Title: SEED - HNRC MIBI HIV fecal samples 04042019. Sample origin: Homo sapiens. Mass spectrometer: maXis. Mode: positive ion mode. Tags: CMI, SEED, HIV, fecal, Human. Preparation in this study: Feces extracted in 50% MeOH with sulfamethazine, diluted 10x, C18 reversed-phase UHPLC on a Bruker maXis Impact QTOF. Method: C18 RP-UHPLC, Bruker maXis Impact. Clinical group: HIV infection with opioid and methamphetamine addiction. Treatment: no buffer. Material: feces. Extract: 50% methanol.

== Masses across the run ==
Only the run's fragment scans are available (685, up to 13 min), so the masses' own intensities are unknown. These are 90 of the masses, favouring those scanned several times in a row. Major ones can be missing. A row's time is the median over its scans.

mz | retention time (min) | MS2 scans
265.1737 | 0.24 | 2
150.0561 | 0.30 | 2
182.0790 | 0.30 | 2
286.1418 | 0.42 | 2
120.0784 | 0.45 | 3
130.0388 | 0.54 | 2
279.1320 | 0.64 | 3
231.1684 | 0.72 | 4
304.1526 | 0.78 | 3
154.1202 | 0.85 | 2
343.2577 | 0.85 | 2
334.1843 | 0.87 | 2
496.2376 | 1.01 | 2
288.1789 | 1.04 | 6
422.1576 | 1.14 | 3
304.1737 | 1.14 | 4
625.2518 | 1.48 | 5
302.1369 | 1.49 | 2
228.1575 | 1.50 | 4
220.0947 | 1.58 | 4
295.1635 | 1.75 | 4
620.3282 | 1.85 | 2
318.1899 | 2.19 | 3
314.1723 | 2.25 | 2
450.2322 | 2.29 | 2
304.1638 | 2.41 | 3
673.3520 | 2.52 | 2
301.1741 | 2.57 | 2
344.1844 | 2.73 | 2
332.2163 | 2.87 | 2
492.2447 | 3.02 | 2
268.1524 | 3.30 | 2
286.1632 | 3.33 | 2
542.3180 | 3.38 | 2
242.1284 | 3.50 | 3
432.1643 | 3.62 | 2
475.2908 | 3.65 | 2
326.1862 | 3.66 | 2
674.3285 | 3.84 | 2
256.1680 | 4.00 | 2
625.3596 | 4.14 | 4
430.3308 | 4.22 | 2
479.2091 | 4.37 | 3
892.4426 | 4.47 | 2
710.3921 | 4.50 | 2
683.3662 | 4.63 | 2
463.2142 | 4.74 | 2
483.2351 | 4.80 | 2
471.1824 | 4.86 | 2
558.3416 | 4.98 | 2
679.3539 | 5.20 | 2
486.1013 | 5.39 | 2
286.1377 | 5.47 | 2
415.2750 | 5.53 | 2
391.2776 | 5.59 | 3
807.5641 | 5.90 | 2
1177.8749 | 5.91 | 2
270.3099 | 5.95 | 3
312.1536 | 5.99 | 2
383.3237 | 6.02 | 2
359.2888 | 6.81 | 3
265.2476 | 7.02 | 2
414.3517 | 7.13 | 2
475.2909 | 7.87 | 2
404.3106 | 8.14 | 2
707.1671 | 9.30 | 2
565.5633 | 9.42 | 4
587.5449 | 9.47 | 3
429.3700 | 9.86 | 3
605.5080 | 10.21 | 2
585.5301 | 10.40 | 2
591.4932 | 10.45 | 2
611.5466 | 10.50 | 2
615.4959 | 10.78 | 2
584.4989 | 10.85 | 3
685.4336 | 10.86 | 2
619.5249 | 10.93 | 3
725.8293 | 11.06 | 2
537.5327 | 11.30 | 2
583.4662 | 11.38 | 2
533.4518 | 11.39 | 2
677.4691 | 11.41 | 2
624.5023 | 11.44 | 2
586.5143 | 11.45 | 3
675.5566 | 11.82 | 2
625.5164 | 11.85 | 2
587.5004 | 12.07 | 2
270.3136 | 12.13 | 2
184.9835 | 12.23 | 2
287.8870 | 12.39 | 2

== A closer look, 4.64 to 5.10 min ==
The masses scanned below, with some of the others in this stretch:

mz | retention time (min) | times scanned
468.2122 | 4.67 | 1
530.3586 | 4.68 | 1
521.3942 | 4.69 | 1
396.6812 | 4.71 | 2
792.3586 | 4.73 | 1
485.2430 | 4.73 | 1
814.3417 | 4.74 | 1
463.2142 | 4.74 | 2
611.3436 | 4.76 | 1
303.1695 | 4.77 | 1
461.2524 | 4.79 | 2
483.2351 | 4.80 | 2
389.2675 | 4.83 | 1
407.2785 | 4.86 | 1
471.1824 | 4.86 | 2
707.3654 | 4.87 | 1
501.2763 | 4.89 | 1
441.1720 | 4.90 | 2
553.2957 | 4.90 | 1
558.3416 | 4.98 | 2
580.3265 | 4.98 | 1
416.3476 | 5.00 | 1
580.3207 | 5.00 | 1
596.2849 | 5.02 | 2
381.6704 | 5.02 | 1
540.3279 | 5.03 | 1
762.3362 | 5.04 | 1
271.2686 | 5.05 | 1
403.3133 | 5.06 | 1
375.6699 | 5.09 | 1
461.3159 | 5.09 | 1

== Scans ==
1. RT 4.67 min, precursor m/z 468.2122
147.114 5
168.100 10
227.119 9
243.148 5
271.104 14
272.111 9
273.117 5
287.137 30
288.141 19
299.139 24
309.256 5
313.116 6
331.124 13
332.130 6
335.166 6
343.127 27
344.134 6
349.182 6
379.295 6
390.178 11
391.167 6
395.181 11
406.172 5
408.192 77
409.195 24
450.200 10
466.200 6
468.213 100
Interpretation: C25H30N3O6+; most likely C25H29N3O6 as [M+H]+. No structure assigned. (p = 0.96). Likely class: Tetrapyrroles and derivatives.
Candidates for C25H29N3O6 [M+H]+, with the chance of each:
CCC1=C(C)C(=Cc2[nH]c(C=C3NC(=O)C(C)=C3CCC(=O)O)c(CCC(=O)O)c2C)NC1=O (in silico) 0.10
CCC1=C(C)C(=O)NC1=Cc1[nH]c(C=C2NC(=O)C(C)=C2CCC(=O)O)c(CCC(=O)O)c1C (in silico) 0.03
something else 0.87
Peak assignments:
m/z 468.213 C25H30N3O6+ (precursor)
m/z 450.200 C25H28N3O5+ loss of H2O
m/z 408.192 C23H26N3O4+ loss of C2H4O2
m/z 406.172 C23H24N3O4+ loss of C2H6O2
m/z 395.181 C24H27O5+ loss of CH3N3O
m/z 390.178 C23H24N3O3+ loss of C2H6O3
m/z 331.124 C17H19N2O5+
m/z 288.141 C13H22NO6+
m/z 287.137 C16H19N2O3+
m/z 272.111 C12H18NO6+
m/z 271.104 C15H15N2O3+
m/z 243.148 C15H19N2O+
m/z 168.100 C9H14NO2+
m/z 147.114 C11H15+

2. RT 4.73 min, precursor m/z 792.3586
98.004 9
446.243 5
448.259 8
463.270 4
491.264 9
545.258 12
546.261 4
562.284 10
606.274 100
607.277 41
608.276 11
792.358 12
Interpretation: [M+H]+ of C40H53N7O6S2; best candidate, uncertain: CN(Cc1csc(C(C)(C)O)n1)C(=O)NC(CCN1CCOCC1)C(=O)NC(CCC(Cc1ccccc1)NC(=O)OCc1cncs1)Cc1ccccc1. (p = 0.60). Likely class: Carboxylic acids and derivatives.
Candidates for C40H53N7O6S2 [M+H]+, with the chance of each:
CN(Cc1csc(C(C)(C)O)n1)C(=O)NC(CCN1CCOCC1)C(=O)NC(CCC(Cc1ccccc1)NC(=O)OCc1cncs1)Cc1ccccc1 0.60
CC(CO)c1nc(CN(C)C(=O)NC(CCN2CCOCC2)C(=O)NC(CCC(Cc2ccccc2)NC(=O)OCc2cncs2)Cc2ccccc2)cs1 (in silico) 0.04
something else 0.36
Peak assignments:
m/z 792.358 C40H54N7O6S2+ (precursor)
m/z 98.004 C4H4NS+

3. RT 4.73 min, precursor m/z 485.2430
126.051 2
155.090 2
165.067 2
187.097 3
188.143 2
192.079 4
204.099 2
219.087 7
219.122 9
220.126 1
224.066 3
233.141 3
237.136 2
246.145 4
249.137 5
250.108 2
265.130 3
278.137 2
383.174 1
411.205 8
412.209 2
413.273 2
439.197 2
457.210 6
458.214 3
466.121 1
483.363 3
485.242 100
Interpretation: Losses from the precursor: C2H4 to 457.210, C2H6O to 439.197. Formula: undetermined. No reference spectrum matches.

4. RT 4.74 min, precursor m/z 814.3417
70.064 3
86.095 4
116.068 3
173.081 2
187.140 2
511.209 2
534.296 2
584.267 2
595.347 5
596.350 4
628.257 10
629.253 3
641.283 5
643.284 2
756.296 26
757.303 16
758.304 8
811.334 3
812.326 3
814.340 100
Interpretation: Comes out with scan 2, and the two masses fit one molecule, C40H53N7O6S2, as [M+H]+ there and [M+Na]+ here. So this ion is probably C40H53N7NaO6S2+.
Peak assignments:
m/z 814.340 C40H53N7NaO6S2+ (precursor)
m/z 757.303 C39H50N4NaO6S2+ loss of CH3N3
m/z 86.095 C5H12N+
m/z 70.064 C4H8N+

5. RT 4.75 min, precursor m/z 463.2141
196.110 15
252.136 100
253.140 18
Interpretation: C28H31ClN2O2, seen as [M+H]+; assigned to desmethyl loperamide, CNC(=O)C(CCN1CCC(O)(c2ccc(Cl)cc2)CC1)(c1ccccc1)c1ccccc1. (p = 0.99). Likely class: Benzene and substituted derivatives.
Candidates for C28H31ClN2O2 [M+H]+, with the chance of each:
desmethyl loperamide, CNC(=O)C(CCN1CCC(O)(c2ccc(Cl)cc2)CC1)(c1ccccc1)c1ccccc1 0.99
something else 0.01
Peak assignments:
m/z 252.136 C17H18NO+ from *CCC(C(=O)NC)(c1ccccc1)c1ccccc1

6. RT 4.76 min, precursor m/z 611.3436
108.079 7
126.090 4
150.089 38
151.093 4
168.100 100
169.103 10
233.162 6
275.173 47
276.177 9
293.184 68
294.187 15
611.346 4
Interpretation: Tentative composition C33H47N4O7+. (p = 0.85).
Peak assignments:
m/z 611.346 C33H47N4O7+ (precursor)
m/z 293.184 C16H25N2O3+
m/z 275.173 C16H23N2O2+
m/z 233.162 C14H21N2O+
m/z 168.100 C9H14NO2+
m/z 126.090 C7H12NO+
m/z 108.079 C7H10N+

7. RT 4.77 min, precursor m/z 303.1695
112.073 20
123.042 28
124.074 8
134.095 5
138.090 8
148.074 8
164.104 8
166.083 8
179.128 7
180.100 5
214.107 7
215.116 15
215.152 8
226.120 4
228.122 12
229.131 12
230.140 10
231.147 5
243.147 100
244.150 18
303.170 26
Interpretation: Tentative composition C17H23N2O3+. (p = 0.67).
Peak assignments:
m/z 303.170 C17H23N2O3+ (precursor)
m/z 243.147 C15H19N2O+ loss of C2H4O2
m/z 231.147 C14H19N2O+ loss of C3H4O2
m/z 229.131 C14H17N2O+ loss of C3H6O2
m/z 226.120 C15H16NO+ loss of C2H7NO2
m/z 215.152 C14H19N2+ loss of C3H4O3
m/z 215.116 C13H15N2O+ loss of C4H8O2
m/z 180.100 C10H14NO2+
m/z 166.083 C9H12NO2+
m/z 148.074 C9H10NO+
m/z 138.090 C8H12NO+
m/z 134.095 C9H12N+
m/z 124.074 C7H10NO+
m/z 123.042 C7H7O2+
m/z 112.073 C6H10NO+

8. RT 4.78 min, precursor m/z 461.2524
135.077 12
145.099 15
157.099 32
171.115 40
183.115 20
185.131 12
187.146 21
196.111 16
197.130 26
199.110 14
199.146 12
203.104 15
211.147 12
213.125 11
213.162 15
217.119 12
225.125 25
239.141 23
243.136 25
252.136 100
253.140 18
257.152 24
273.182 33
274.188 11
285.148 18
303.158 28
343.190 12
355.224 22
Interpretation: C26H37O7+; most likely C26H36O7 as [M+H]+. No structure assigned. (p = 0.71).
Peak assignments:
m/z 355.224 C23H31O3+
m/z 343.190 C21H27O4+
m/z 303.158 C18H23O4+
m/z 285.148 C18H21O3+
m/z 273.182 C18H25O2+
m/z 257.152 C17H21O2+
m/z 243.136 C16H19O2+
m/z 239.141 C17H19O+
m/z 225.125 C16H17O+
m/z 217.119 C14H17O2+
m/z 213.162 C16H21+
m/z 213.125 C15H17O+
m/z 211.147 C16H19+
m/z 203.104 C13H15O2+
m/z 199.146 C15H19+
m/z 199.110 C14H15O+
m/z 197.130 C15H17+
m/z 187.146 C14H19+
m/z 185.131 C14H17+
m/z 183.115 C14H15+
m/z 171.115 C13H15+
m/z 157.099 C12H13+
m/z 145.099 C11H13+

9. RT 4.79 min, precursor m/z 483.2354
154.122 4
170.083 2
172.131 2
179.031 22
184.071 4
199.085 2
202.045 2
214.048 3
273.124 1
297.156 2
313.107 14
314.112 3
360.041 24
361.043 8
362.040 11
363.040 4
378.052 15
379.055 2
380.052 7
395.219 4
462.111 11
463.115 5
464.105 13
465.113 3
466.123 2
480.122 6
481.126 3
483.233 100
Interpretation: Comes out with scan 8, and together they fit one molecule, C26H36O7, as [M+H]+ there and [M+Na]+ here. The ion is then C26H36NaO7+.

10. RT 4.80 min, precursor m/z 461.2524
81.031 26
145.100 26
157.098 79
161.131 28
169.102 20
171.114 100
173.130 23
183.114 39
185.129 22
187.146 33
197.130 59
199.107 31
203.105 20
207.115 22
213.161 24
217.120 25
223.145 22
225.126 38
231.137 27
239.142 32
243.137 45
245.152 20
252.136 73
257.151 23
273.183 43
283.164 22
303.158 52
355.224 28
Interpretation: C26H37O7+; most likely C26H36O7 as [M+H]+. No structure assigned. (p = 0.71).
Peak assignments:
m/z 355.224 C23H31O3+
m/z 303.158 C18H23O4+
m/z 283.164 C19H23O2+
m/z 273.183 C18H25O2+
m/z 257.151 C17H21O2+
m/z 245.152 C16H21O2+
m/z 243.137 C16H19O2+
m/z 239.142 C17H19O+
m/z 231.137 C15H19O2+
m/z 225.126 C16H17O+
m/z 223.145 C17H19+
m/z 217.120 C14H17O2+
m/z 213.161 C16H21+
m/z 207.115 C16H15+
m/z 203.105 C13H15O2+
m/z 197.130 C15H17+
m/z 187.146 C14H19+
m/z 183.114 C14H15+
m/z 173.130 C13H17+
m/z 171.114 C13H15+
m/z 169.102 C13H13+
m/z 161.131 C12H17+
m/z 145.100 C11H13+

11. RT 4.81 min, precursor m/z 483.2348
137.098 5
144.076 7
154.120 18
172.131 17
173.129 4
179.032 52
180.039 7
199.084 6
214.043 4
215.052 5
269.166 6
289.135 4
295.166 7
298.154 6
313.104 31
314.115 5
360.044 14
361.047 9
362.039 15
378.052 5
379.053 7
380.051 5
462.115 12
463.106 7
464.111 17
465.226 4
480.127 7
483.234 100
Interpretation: Comes out with scan 8, and together they fit one molecule, C26H36O7, as [M+H]+ there and [M+Na]+ here. So this ion is probably C26H36NaO7+.

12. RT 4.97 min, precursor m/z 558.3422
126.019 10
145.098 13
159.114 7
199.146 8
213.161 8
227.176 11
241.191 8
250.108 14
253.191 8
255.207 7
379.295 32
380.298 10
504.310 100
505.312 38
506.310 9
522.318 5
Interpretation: [M+H]+ of C29H51NO7S; a weak lead is CC(CCCC(C)C1CCC2C3C(O)CC4CC(O)CCC4(C)C3CC(O)C12C)C(=O)NCCS(=O)(=O)O or something close to it. (p = 0.51). Likely class: Steroids and steroid derivatives.
Candidates for C29H51NO7S [M+H]+, with the chance of each:
CC(CCCC(C)C1CCC2C3C(O)CC4CC(O)CCC4(C)C3CC(O)C12C)C(=O)NCCS(=O)(=O)O 0.27
CC(CCCC(C)C1C(O)CC2C3C(O)CC4CC(O)CCC4(C)C3CCC21C)C(=O)NCCS(=O)(=O)O (in silico) 0.06
CC(CCCC(C)C1CCC2C3C(O)CC4CC(O)CC(O)C4(C)C3CCC12C)C(=O)NCCS(=O)(=O)O 0.05
something else 0.62
Peak assignments:
m/z 522.318 C29H48NO5S+ loss of 2 H2O
m/z 506.310 C25H48NO7S+ loss of C4H4
m/z 504.310 C29H46NO4S+ loss of 3 H2O
m/z 379.295 C27H39O+
m/z 255.207 C19H27+
m/z 253.191 C19H25+
m/z 241.191 C18H25+
m/z 227.176 C17H23+
m/z 213.161 C16H21+
m/z 199.146 C15H19+
m/z 126.019 C5H4NO3+

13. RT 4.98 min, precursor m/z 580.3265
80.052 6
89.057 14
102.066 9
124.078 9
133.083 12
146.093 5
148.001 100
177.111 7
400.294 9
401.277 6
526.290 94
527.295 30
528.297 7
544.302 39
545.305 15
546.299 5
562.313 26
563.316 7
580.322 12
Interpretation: Appears at about the same time as scan 12, and the two masses fit one molecule, C29H51NO7S, as [M+H]+ there and [M+Na]+ here. So this ion is probably C29H51NNaO7S+.
Peak assignments:
m/z 580.322 C29H51NNaO7S+ (precursor)
m/z 562.313 C29H49NNaO6S+ loss of H2O
m/z 146.093 C8H13NNa+

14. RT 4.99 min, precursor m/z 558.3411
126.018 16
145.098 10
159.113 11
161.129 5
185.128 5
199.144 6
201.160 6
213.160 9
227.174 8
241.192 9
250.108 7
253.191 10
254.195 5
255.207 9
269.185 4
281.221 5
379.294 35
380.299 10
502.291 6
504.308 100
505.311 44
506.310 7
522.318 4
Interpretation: C29H52NO7S+; most likely C29H51NO7S as [M+H]+. No structure assigned. (p = 0.90).
Candidates for C29H51NO7S [M+H]+, with the chance of each:
CC(CCCC(C)C1CCC2C3C(O)CC4CC(O)CCC4(C)C3CC(O)C12C)C(=O)NCCS(=O)(=O)O 0.44
something else 0.56
Peak assignments:
m/z 522.318 C29H48NO5S+ loss of 2 H2O
m/z 504.308 C29H46NO4S+ loss of 3 H2O
m/z 379.294 C27H39O+
m/z 281.221 C21H29+
m/z 269.185 C19H25O+
m/z 255.207 C19H27+
m/z 253.191 C19H25+
m/z 241.192 C18H25+
m/z 213.160 C16H21+
m/z 145.098 C11H13+
m/z 126.018 C5H4NO3+

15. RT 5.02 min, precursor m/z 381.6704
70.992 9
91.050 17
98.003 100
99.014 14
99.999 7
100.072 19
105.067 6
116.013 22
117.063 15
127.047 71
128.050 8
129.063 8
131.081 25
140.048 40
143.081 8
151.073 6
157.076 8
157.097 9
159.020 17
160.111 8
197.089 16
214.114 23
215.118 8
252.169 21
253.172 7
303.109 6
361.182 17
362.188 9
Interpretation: By mass alone: 160.111 C11H14N+, 117.063 C4H9N2O2+. Formula: undetermined. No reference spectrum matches.

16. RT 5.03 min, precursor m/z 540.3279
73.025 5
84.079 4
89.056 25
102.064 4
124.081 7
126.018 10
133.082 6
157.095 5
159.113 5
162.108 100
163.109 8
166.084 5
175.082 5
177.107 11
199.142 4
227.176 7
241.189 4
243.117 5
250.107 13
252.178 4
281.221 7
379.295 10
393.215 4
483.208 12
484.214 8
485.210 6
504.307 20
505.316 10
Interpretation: Tentative composition C29H50NO6S+. Another ion of the same compound would help confirm this.

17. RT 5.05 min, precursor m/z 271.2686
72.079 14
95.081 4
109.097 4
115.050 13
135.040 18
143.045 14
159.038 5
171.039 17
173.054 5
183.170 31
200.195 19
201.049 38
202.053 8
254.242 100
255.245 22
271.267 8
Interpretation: Losses from the precursor: NH3 to 254.242. Formula: undetermined. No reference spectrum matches.

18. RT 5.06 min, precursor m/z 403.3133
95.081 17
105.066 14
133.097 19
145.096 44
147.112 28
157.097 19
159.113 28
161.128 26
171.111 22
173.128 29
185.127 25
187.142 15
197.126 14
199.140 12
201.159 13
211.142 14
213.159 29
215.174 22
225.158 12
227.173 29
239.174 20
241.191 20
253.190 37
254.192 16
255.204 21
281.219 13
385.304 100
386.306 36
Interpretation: Losses from the precursor: H2O to 385.304. Candidate ion formulas, none certain: C21H43N2O5+, score 0.73. The first would be C21H42N2O5 as [M+H]+. If C21H43N2O5+: fragments: 385.304 C21H41N2O4+, 255.204 C14H27N2O2+, 227.173 C12H23N2O2+, 215.174 C11H23N2O2+, 213.159 C11H21N2O2+, 211.142 C11H19N2O2+, 201.159 C10H21N2O2+, 197.126 C10H17N2O2+, 187.142 C9H19N2O2+, 185.127 C9H17N2O2+, 173.128 C8H17N2O2+, 171.111 C8H15N2O2+, 161.128 C7H17N2O2+, 159.113 C7H15N2O2+, 157.097 C7H13N2O2+, 147.112 C6H15N2O2+, 145.096 C6H13N2O2+, 133.097 C5H13N2O2+, 105.066 C3H9N2O2+. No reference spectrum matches.

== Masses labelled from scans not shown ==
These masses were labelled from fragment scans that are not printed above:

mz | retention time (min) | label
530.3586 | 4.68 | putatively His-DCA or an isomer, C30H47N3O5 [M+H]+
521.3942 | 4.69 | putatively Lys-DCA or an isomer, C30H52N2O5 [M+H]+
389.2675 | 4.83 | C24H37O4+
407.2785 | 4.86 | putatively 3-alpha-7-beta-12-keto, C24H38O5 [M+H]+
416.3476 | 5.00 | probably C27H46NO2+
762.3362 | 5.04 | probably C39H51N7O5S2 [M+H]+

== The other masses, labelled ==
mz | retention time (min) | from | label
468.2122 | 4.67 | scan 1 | probably C25H29N3O6 [M+H]+
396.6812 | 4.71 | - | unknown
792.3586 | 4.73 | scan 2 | tentatively CN(Cc1csc(C(C)(C)O)n1)C(=O)NC(CCN1CCOCC1)C(=O)NC(CCC(Cc1ccccc1)NC(=O)OCc1cncs1)Cc1ccccc1, C40H53N7O6S2 [M+H]+
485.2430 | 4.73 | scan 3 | unknown
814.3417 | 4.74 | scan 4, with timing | probably [M+Na]+ of the molecule that gives 792.3586 (C40H53N7O6S2)
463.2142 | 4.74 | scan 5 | desmethyl loperamide, C28H31ClN2O2 [M+H]+
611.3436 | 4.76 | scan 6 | tentatively C33H47N4O7+
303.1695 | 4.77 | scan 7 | tentatively C17H23N2O3+
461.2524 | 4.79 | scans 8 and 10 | probably C26H36O7 [M+H]+
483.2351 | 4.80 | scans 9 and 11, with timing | probably [M+Na]+ of the molecule that gives 461.2524 (C26H36O7)
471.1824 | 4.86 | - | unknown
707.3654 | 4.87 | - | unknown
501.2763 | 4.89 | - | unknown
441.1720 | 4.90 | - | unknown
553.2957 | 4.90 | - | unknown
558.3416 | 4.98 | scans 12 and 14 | tentatively CC(CCCC(C)C1CCC2C3C(O)CC4CC(O)CCC4(C)C3CC(O)C12C)C(=O)NCCS(=O)(=O)O or an isomer, C29H51NO7S [M+H]+
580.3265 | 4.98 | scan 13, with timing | probably [M+Na]+ of the molecule that gives 558.3416 (C29H51NO7S)
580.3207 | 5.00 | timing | probably [M+Na]+ of the molecule that gives 558.3416 (C29H51NO7S)
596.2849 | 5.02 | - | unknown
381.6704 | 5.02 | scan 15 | unknown
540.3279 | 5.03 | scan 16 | tentatively C29H50NO6S+
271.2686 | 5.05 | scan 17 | unknown
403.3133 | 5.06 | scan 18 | unknown
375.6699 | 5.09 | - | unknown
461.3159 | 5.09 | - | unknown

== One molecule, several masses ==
- At 4.73 min, 2 masses probably come from one molecule, tentatively CN(Cc1csc(C(C)(C)O)n1)C(=O)NC(CCN1CCOCC1)C(=O)NC(CCC(Cc1ccccc1)NC(=O)OCc1cncs1)Cc1ccccc1 (C40H53N7O6S2): 792.3586 [M+H]+ and 814.3417 [M+Na]+.
- At 4.79 min, 2 masses probably come from one molecule, C26H36O7: 461.2524 [M+H]+ and 483.2351 [M+Na]+.
- At 4.98 min, 3 masses probably come from one molecule, tentatively CC(CCCC(C)C1CCC2C3C(O)CC4CC(O)CCC4(C)C3CC(O)C12C)C(=O)NCCS(=O)(=O)O or an isomer (C29H51NO7S): 558.3416 [M+H]+, 580.3207 [M+Na]+ and 580.3265 [M+Na]+.